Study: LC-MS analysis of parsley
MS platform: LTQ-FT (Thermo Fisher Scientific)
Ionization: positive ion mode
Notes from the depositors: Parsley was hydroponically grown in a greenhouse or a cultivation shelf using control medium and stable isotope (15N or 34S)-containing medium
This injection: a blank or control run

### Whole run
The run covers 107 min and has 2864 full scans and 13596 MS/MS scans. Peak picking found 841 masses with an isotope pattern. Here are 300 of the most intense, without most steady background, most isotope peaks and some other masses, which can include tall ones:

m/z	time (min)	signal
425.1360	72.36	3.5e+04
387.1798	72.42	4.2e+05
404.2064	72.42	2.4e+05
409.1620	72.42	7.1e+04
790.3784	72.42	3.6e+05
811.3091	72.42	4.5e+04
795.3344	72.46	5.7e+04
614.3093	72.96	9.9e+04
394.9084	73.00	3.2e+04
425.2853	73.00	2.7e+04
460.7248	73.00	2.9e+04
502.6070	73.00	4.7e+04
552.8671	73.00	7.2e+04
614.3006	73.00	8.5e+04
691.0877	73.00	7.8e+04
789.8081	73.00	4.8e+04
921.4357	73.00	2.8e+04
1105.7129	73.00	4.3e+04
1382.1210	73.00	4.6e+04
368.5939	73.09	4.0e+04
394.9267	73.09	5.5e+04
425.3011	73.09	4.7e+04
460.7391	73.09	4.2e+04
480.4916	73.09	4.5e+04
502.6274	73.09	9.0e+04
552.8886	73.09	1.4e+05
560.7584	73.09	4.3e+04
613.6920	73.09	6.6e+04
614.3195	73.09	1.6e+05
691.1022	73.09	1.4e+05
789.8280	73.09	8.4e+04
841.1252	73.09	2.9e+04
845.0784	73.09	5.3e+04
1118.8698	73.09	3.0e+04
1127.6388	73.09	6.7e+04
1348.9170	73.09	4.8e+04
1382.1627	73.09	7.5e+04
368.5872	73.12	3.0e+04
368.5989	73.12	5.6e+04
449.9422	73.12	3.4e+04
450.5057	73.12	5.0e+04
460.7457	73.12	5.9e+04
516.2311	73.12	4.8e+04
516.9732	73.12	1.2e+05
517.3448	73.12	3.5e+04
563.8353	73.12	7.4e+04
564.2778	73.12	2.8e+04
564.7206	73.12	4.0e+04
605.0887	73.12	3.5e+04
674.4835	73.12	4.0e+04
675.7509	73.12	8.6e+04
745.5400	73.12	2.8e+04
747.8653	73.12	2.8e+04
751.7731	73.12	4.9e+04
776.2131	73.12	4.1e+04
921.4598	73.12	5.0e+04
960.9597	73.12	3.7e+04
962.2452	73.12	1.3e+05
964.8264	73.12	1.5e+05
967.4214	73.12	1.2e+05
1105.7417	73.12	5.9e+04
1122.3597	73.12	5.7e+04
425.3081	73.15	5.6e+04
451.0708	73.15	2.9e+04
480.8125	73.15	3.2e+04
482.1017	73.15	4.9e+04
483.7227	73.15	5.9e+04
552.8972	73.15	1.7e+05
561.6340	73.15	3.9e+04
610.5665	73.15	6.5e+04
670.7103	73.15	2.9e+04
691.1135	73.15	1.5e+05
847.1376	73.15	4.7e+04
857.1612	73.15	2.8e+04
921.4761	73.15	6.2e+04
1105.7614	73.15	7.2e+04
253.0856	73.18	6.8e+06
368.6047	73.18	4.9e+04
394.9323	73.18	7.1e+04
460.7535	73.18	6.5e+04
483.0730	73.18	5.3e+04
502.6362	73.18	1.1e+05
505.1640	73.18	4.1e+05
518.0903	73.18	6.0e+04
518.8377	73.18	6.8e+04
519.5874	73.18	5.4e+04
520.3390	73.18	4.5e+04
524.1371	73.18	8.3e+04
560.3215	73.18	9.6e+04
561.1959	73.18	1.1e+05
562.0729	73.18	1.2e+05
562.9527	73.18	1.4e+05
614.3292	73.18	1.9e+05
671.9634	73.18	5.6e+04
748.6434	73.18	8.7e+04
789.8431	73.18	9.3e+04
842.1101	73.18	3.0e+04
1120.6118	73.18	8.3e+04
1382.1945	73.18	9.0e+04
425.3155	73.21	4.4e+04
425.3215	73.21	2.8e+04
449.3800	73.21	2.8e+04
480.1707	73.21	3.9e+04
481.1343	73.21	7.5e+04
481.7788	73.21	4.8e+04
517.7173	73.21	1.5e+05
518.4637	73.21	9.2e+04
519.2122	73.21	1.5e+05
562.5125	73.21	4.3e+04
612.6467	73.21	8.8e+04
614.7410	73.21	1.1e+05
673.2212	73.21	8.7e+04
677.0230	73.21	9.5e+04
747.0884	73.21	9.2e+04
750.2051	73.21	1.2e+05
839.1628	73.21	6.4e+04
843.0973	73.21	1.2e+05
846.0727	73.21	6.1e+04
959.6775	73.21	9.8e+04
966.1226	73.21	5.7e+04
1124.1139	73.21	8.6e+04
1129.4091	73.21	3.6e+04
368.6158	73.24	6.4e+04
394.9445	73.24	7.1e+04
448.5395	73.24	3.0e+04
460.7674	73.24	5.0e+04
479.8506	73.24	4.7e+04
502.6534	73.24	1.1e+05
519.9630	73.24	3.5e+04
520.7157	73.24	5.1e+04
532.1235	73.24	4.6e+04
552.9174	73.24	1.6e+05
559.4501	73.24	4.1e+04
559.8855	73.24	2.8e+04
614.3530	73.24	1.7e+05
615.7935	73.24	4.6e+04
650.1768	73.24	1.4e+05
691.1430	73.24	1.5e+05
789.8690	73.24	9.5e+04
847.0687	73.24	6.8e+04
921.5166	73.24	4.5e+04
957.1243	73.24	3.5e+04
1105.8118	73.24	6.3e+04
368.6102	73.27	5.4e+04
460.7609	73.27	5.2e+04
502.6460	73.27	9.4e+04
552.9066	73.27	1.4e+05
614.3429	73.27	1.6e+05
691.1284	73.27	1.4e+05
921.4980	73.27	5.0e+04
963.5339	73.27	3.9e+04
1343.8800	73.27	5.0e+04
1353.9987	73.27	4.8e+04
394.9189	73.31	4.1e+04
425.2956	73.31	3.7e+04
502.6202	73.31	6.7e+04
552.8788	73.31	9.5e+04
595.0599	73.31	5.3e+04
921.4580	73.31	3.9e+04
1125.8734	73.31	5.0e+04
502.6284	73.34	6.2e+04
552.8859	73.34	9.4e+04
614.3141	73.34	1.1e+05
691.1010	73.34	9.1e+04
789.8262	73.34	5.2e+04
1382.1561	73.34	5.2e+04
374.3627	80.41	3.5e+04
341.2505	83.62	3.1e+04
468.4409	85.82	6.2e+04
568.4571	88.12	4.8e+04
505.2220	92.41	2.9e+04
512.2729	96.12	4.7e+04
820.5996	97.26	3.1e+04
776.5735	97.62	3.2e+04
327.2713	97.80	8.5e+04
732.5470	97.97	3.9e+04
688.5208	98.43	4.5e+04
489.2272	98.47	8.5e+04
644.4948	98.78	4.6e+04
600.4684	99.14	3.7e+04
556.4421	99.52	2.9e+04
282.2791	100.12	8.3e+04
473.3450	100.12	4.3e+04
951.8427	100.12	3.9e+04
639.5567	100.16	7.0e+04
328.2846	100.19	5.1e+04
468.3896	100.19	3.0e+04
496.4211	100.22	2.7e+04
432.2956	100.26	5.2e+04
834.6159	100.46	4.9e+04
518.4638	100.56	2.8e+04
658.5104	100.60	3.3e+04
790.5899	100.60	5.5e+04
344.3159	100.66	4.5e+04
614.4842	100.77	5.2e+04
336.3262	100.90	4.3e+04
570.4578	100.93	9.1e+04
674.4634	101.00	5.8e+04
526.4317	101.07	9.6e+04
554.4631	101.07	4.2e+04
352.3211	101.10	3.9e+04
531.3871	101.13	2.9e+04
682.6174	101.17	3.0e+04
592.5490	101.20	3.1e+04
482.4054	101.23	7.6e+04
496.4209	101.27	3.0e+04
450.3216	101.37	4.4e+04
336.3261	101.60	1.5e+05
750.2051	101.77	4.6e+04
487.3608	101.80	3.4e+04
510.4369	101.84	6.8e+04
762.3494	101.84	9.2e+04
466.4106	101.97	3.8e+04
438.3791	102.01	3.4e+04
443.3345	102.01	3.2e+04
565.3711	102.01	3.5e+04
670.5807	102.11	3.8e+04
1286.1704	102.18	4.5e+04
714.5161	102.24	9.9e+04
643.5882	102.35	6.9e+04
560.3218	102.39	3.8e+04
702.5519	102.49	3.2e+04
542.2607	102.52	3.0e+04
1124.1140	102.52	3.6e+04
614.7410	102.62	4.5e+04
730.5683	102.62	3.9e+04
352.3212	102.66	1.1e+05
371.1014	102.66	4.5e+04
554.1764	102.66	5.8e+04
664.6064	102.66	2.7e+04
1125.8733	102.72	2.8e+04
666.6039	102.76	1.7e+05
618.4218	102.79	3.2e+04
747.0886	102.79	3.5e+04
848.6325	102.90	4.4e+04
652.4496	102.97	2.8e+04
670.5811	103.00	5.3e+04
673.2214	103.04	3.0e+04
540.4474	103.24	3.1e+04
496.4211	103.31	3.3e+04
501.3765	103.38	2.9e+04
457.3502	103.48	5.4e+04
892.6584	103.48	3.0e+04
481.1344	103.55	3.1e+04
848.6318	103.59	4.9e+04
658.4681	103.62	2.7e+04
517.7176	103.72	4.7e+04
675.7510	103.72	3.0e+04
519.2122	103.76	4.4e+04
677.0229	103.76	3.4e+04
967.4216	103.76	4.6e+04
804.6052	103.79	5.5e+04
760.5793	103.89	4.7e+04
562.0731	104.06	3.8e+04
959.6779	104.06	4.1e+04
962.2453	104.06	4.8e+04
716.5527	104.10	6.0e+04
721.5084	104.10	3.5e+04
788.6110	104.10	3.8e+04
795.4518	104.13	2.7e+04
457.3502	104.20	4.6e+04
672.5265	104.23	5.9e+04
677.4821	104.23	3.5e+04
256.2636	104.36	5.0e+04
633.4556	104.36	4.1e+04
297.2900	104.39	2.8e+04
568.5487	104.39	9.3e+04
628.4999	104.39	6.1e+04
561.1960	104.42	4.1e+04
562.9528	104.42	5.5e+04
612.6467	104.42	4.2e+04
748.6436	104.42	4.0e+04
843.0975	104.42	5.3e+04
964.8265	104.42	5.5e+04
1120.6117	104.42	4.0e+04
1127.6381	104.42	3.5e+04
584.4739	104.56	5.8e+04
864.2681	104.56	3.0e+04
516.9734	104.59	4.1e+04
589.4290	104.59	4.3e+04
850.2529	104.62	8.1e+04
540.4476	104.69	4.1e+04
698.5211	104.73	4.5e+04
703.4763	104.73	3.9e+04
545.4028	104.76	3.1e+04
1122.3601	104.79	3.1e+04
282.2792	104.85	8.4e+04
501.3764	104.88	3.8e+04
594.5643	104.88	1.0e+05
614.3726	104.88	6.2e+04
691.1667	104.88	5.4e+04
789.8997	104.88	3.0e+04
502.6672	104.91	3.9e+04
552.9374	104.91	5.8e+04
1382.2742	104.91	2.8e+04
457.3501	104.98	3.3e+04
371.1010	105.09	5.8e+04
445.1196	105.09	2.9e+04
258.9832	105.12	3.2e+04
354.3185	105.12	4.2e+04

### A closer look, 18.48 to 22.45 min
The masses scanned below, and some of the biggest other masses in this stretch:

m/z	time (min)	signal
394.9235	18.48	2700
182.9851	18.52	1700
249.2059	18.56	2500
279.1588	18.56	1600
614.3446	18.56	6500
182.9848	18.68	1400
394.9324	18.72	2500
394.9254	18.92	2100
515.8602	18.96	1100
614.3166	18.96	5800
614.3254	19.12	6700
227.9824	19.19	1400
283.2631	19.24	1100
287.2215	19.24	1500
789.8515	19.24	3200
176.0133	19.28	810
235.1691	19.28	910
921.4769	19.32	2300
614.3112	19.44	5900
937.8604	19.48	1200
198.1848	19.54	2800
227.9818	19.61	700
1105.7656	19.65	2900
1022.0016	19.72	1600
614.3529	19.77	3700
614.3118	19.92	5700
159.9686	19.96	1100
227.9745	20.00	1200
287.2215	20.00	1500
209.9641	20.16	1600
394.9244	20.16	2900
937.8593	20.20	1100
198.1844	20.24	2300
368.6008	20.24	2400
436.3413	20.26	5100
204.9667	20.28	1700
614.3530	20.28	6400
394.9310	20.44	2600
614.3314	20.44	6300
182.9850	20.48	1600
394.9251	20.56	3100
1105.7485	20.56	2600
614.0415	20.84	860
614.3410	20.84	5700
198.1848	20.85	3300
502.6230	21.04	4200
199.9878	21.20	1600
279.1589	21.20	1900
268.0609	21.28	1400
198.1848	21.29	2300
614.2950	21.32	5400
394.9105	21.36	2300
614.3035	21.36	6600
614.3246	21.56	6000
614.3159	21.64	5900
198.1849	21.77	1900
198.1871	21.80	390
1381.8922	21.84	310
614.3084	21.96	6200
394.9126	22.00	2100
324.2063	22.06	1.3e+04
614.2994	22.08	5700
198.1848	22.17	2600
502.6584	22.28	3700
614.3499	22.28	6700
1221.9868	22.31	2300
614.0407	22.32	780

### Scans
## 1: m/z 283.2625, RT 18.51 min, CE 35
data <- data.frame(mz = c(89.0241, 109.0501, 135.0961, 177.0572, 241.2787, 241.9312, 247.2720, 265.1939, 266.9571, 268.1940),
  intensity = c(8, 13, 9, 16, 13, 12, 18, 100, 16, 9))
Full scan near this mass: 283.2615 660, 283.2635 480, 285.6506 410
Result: Best ion formula, uncertain: C18H35O2+. This scan alone may not settle the call. Some main peaks are unassigned, so the spectrum may be mixed.

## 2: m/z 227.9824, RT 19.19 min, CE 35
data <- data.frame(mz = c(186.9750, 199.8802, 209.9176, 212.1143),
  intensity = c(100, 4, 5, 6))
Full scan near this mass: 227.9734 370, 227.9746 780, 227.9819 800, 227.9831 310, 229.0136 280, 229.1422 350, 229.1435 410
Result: Reads as inorganic or metal-containing ion. (p = 0.65) The spectrum may be mixed.

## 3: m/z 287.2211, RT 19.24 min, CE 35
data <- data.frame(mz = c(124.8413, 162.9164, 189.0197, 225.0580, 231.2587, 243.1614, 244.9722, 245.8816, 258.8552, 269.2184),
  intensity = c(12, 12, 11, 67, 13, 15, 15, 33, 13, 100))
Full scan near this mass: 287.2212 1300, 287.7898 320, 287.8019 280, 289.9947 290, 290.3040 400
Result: Best ion formula, uncertain: C16H31O4+. Some main peaks are unassigned, so the spectrum may be mixed.

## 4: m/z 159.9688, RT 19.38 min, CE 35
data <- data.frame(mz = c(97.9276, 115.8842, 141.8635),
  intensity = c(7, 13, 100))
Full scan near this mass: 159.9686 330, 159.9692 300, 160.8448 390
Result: Reads as inorganic or metal-containing ion. (p = 0.65)

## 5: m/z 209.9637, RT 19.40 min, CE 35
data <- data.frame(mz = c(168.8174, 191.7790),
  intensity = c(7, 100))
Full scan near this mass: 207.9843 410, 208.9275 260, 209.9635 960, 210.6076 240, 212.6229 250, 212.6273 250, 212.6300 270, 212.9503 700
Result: Reads as inorganic or metal-containing ion. (p = 0.65)

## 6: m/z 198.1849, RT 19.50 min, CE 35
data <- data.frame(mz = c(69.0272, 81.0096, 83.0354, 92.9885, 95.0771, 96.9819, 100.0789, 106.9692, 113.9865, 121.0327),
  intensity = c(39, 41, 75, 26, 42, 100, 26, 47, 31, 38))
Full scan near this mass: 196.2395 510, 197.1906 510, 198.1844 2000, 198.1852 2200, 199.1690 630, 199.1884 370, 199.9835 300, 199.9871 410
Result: Not annotated.

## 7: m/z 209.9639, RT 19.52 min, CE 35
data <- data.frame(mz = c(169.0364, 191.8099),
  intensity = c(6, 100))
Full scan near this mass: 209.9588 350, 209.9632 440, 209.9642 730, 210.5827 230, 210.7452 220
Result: Reads as inorganic or metal-containing ion. (p = 0.65) The spectrum may be mixed.

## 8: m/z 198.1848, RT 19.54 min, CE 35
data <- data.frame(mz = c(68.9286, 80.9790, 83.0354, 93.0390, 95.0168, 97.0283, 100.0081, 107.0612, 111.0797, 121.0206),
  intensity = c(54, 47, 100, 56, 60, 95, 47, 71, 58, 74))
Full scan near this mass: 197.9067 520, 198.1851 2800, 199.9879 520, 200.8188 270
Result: Best ion formula, uncertain: C12H24NO+. Some main peaks are unassigned, so the spectrum may be mixed.

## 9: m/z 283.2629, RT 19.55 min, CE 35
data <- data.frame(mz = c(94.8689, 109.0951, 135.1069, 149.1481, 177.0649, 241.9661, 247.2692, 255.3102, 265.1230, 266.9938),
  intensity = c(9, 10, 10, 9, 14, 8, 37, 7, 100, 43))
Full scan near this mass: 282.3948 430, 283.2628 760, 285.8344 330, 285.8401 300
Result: Best ion formula, uncertain: C18H35O2+. Some main peaks are unassigned, so the spectrum may be mixed.

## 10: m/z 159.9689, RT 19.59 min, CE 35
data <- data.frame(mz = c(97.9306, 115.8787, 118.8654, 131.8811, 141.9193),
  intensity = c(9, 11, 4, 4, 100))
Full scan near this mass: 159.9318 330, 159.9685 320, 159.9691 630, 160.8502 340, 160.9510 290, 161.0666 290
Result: Reads as inorganic or metal-containing ion. (p = 0.65) The spectrum may be mixed.

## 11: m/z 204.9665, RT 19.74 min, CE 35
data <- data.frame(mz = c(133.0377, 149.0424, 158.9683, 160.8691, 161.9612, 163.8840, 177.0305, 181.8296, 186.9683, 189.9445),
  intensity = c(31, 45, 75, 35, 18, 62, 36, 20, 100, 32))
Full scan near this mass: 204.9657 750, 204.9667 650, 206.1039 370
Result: Reads as inorganic or metal-containing ion. (p = 0.65)

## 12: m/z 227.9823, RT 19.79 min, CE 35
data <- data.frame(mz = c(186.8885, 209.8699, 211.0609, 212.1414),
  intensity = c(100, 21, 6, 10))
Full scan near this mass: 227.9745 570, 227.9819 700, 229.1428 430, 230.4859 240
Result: Reads as inorganic or metal-containing ion. (p = 0.65)

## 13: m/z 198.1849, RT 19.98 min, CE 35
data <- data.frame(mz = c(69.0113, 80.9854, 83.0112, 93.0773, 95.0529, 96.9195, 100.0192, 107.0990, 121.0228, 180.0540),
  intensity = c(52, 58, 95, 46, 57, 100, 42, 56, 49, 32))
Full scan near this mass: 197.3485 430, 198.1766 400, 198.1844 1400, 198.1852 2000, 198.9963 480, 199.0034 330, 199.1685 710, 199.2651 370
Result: Best ion formula, uncertain: C12H24NO+. Some main peaks are unassigned, so the spectrum may be mixed.

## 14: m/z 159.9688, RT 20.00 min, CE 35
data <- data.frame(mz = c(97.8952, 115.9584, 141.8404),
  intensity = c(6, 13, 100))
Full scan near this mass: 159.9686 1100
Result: Reads as inorganic or metal-containing ion. (p = 0.65)

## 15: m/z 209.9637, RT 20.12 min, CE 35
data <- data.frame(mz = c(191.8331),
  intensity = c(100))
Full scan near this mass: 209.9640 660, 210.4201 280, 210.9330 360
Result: Reads as inorganic or metal-containing ion. (p = 0.65)

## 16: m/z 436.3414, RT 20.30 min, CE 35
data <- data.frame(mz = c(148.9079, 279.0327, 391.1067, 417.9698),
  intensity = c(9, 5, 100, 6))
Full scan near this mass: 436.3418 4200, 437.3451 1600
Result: Best ion formula, uncertain: C26H46NO4+. Some main peaks are unassigned, so the spectrum may be mixed.

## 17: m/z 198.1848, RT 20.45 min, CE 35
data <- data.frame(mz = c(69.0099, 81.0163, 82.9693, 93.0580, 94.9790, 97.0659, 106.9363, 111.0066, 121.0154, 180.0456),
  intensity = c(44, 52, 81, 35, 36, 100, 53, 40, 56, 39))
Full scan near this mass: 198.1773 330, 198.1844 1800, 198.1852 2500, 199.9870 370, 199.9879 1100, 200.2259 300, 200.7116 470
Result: Best ion formula, uncertain: C12H24NO+. Some main peaks are unassigned, so the spectrum may be mixed.

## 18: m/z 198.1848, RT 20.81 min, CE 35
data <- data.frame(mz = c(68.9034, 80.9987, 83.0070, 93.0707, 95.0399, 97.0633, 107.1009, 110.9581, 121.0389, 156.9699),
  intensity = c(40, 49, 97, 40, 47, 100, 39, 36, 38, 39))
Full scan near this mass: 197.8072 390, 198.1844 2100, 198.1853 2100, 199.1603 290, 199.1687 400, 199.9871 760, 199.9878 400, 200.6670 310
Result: Best ion formula, uncertain: C12H24NO+. Some main peaks are unassigned, so the spectrum may be mixed. The spectrum may be mixed.

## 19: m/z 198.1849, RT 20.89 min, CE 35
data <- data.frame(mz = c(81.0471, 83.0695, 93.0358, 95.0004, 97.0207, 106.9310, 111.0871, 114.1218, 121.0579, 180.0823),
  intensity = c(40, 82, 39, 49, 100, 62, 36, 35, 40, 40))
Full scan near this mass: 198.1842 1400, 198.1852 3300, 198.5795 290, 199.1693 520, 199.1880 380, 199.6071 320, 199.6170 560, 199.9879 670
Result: Best ion formula, uncertain: C12H24NO+. Some main peaks are unassigned, so the spectrum may be mixed.

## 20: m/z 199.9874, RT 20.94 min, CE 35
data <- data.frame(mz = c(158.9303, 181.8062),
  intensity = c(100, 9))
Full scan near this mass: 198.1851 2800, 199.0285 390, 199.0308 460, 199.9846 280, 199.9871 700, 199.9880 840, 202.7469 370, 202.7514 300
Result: Reads as inorganic or metal-containing ion. This scan alone may not settle the call. (p = 0.78) The spectrum may be mixed.

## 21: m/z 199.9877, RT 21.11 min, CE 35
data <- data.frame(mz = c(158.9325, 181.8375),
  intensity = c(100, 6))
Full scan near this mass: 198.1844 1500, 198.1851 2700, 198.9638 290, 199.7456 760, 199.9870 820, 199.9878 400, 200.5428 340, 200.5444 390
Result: Reads as inorganic or metal-containing ion. (p = 0.80) The spectrum may be mixed.

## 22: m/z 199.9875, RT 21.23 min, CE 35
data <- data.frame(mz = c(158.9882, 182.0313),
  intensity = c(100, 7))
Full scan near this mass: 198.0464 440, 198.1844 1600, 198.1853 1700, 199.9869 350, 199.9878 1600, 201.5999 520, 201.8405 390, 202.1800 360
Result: Reads as inorganic or metal-containing ion. This scan alone may not settle the call. (p = 0.78)

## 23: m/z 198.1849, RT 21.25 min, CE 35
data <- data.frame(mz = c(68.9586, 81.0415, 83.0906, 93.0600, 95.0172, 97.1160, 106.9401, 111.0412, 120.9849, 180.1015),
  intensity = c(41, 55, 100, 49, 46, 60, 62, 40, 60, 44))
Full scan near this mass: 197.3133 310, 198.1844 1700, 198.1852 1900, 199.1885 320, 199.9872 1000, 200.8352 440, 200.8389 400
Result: Best ion formula, uncertain: C12H24NO+. Some main peaks are unassigned, so the spectrum may be mixed.

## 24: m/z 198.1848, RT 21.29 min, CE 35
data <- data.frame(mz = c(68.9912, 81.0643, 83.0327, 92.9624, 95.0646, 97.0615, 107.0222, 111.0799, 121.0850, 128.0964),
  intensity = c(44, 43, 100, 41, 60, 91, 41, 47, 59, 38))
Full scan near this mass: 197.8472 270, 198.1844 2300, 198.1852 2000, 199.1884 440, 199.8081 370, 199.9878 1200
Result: Best ion formula, uncertain: C12H24NO+. Some main peaks are unassigned, so the spectrum may be mixed. The spectrum may be mixed.

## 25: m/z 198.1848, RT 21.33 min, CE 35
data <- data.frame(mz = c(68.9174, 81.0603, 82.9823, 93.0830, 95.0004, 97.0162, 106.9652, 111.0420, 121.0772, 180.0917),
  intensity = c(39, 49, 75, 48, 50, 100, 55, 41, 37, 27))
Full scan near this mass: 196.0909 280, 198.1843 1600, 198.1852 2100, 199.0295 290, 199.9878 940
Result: Best ion formula, uncertain: C12H24NO+. Some main peaks are unassigned, so the spectrum may be mixed.

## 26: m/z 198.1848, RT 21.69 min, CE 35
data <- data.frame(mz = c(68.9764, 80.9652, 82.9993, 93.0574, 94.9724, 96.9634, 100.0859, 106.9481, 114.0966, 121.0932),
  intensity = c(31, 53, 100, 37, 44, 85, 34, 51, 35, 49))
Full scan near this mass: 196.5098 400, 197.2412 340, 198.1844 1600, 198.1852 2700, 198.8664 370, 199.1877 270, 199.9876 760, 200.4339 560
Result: Best ion formula, uncertain: C12H24NO+. This scan alone may not settle the call. Some main peaks are unassigned, so the spectrum may be mixed.

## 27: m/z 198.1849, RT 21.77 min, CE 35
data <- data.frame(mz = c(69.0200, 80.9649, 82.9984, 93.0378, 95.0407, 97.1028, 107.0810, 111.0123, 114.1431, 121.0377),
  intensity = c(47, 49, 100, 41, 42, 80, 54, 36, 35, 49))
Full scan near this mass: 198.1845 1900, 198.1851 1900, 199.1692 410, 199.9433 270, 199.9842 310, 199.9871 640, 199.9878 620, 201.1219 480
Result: Best ion formula, uncertain: C12H24NO+. Some main peaks are unassigned, so the spectrum may be mixed.

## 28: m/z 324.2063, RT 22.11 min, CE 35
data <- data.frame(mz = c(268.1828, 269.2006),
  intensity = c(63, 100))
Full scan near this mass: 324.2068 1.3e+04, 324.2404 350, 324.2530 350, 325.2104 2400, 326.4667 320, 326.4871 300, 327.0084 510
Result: Tentative formulas, best first: C20H26N3O+, score 0.79. If right, neutral C20H25N3O, [M+H]+.

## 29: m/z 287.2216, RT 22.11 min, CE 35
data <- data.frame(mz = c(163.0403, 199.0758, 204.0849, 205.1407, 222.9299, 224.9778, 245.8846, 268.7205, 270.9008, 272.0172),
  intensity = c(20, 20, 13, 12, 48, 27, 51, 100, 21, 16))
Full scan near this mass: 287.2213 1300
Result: Best ion formula, uncertain: C16H31O4+. Some main peaks are unassigned, so the spectrum may be mixed.

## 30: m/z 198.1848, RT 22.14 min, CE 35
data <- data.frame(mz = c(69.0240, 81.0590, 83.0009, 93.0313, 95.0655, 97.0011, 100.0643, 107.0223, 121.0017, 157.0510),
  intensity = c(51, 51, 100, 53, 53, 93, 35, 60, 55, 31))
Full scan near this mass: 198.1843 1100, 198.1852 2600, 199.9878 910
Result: Unassigned.

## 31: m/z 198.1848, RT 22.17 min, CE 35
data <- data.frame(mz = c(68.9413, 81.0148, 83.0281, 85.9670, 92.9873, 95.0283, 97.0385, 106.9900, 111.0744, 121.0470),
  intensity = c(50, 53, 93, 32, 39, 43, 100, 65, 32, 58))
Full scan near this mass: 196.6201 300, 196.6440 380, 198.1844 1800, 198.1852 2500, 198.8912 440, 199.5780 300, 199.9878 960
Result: Best ion formula, uncertain: C12H24NO+. Some main peaks are unassigned, so the spectrum may be mixed.

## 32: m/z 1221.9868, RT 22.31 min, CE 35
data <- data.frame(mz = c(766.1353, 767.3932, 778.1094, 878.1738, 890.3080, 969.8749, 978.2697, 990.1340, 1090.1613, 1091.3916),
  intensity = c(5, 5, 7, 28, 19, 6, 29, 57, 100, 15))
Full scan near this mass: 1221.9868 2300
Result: Best ion formula, uncertain: C75H134N2O8P+. Some main peaks are unassigned, so the spectrum may be mixed.

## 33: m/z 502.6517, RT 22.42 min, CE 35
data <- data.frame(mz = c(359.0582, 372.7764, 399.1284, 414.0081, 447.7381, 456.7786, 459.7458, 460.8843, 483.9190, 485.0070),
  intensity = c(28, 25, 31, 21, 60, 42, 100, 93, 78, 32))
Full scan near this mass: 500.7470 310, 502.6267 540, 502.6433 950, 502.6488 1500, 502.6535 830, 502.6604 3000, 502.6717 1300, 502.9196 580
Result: Reads as inorganic or metal-containing ion. (p = 0.65) The spectrum may be mixed.

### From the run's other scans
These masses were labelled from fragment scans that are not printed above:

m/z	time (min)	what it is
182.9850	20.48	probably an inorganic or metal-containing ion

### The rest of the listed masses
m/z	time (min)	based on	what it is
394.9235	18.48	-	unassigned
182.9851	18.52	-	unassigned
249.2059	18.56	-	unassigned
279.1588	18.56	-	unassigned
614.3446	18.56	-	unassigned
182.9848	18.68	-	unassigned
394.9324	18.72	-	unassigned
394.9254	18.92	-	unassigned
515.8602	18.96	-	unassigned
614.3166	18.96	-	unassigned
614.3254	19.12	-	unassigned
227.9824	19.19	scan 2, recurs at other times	probably an inorganic or metal-containing ion (perhaps background, or a peak's tail)
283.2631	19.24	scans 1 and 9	tentatively C18H35O2+ (the spectrum may be mixed)
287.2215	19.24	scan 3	tentatively C16H31O4+ (the spectrum may be mixed)
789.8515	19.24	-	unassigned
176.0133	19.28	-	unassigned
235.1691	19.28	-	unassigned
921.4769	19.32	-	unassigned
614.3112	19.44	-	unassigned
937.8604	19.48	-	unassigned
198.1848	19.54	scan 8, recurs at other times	tentatively C12H24NO+ (the spectrum may be mixed) (perhaps background, or a peak's tail)
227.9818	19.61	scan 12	probably an inorganic or metal-containing ion
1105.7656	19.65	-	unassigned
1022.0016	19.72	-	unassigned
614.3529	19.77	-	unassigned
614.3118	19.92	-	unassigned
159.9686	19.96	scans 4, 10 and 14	probably an inorganic or metal-containing ion
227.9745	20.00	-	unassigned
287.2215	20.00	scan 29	tentatively C16H31O4+ (the spectrum may be mixed)
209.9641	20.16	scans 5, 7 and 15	probably an inorganic or metal-containing ion
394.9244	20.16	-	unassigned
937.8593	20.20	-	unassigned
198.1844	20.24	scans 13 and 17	tentatively C12H24NO+ (the spectrum may be mixed)
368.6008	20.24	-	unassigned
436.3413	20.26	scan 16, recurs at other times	tentatively C26H46NO4+ (the spectrum may be mixed) (perhaps background, or a peak's tail)
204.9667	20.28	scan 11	probably an inorganic or metal-containing ion
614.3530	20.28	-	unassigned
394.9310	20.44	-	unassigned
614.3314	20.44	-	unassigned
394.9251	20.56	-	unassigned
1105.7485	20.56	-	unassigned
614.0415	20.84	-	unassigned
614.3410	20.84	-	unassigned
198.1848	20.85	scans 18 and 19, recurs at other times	tentatively C12H24NO+ (the spectrum may be mixed) (perhaps background, or a peak's tail)
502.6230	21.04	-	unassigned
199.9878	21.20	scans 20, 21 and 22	probably an inorganic or metal-containing ion
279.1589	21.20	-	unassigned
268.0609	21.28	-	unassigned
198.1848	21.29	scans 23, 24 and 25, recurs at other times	tentatively C12H24NO+ (the spectrum may be mixed) (perhaps background, or a peak's tail)
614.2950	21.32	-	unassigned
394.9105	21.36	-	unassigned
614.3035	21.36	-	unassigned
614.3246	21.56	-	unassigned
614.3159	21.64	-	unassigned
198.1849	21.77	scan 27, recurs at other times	tentatively C12H24NO+ (the spectrum may be mixed) (perhaps background, or a peak's tail)
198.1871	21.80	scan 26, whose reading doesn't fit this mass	unassigned
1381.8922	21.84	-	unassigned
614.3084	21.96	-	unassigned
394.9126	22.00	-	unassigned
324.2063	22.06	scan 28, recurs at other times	unassigned (perhaps background, or a peak's tail)
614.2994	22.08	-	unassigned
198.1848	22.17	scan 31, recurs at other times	tentatively C12H24NO+ (the spectrum may be mixed) (perhaps background, or a peak's tail)
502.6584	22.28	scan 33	probably an inorganic or metal-containing ion
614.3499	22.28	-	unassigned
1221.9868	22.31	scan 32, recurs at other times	tentatively C75H134N2O8P+ (the spectrum may be mixed) (perhaps background, or a peak's tail)
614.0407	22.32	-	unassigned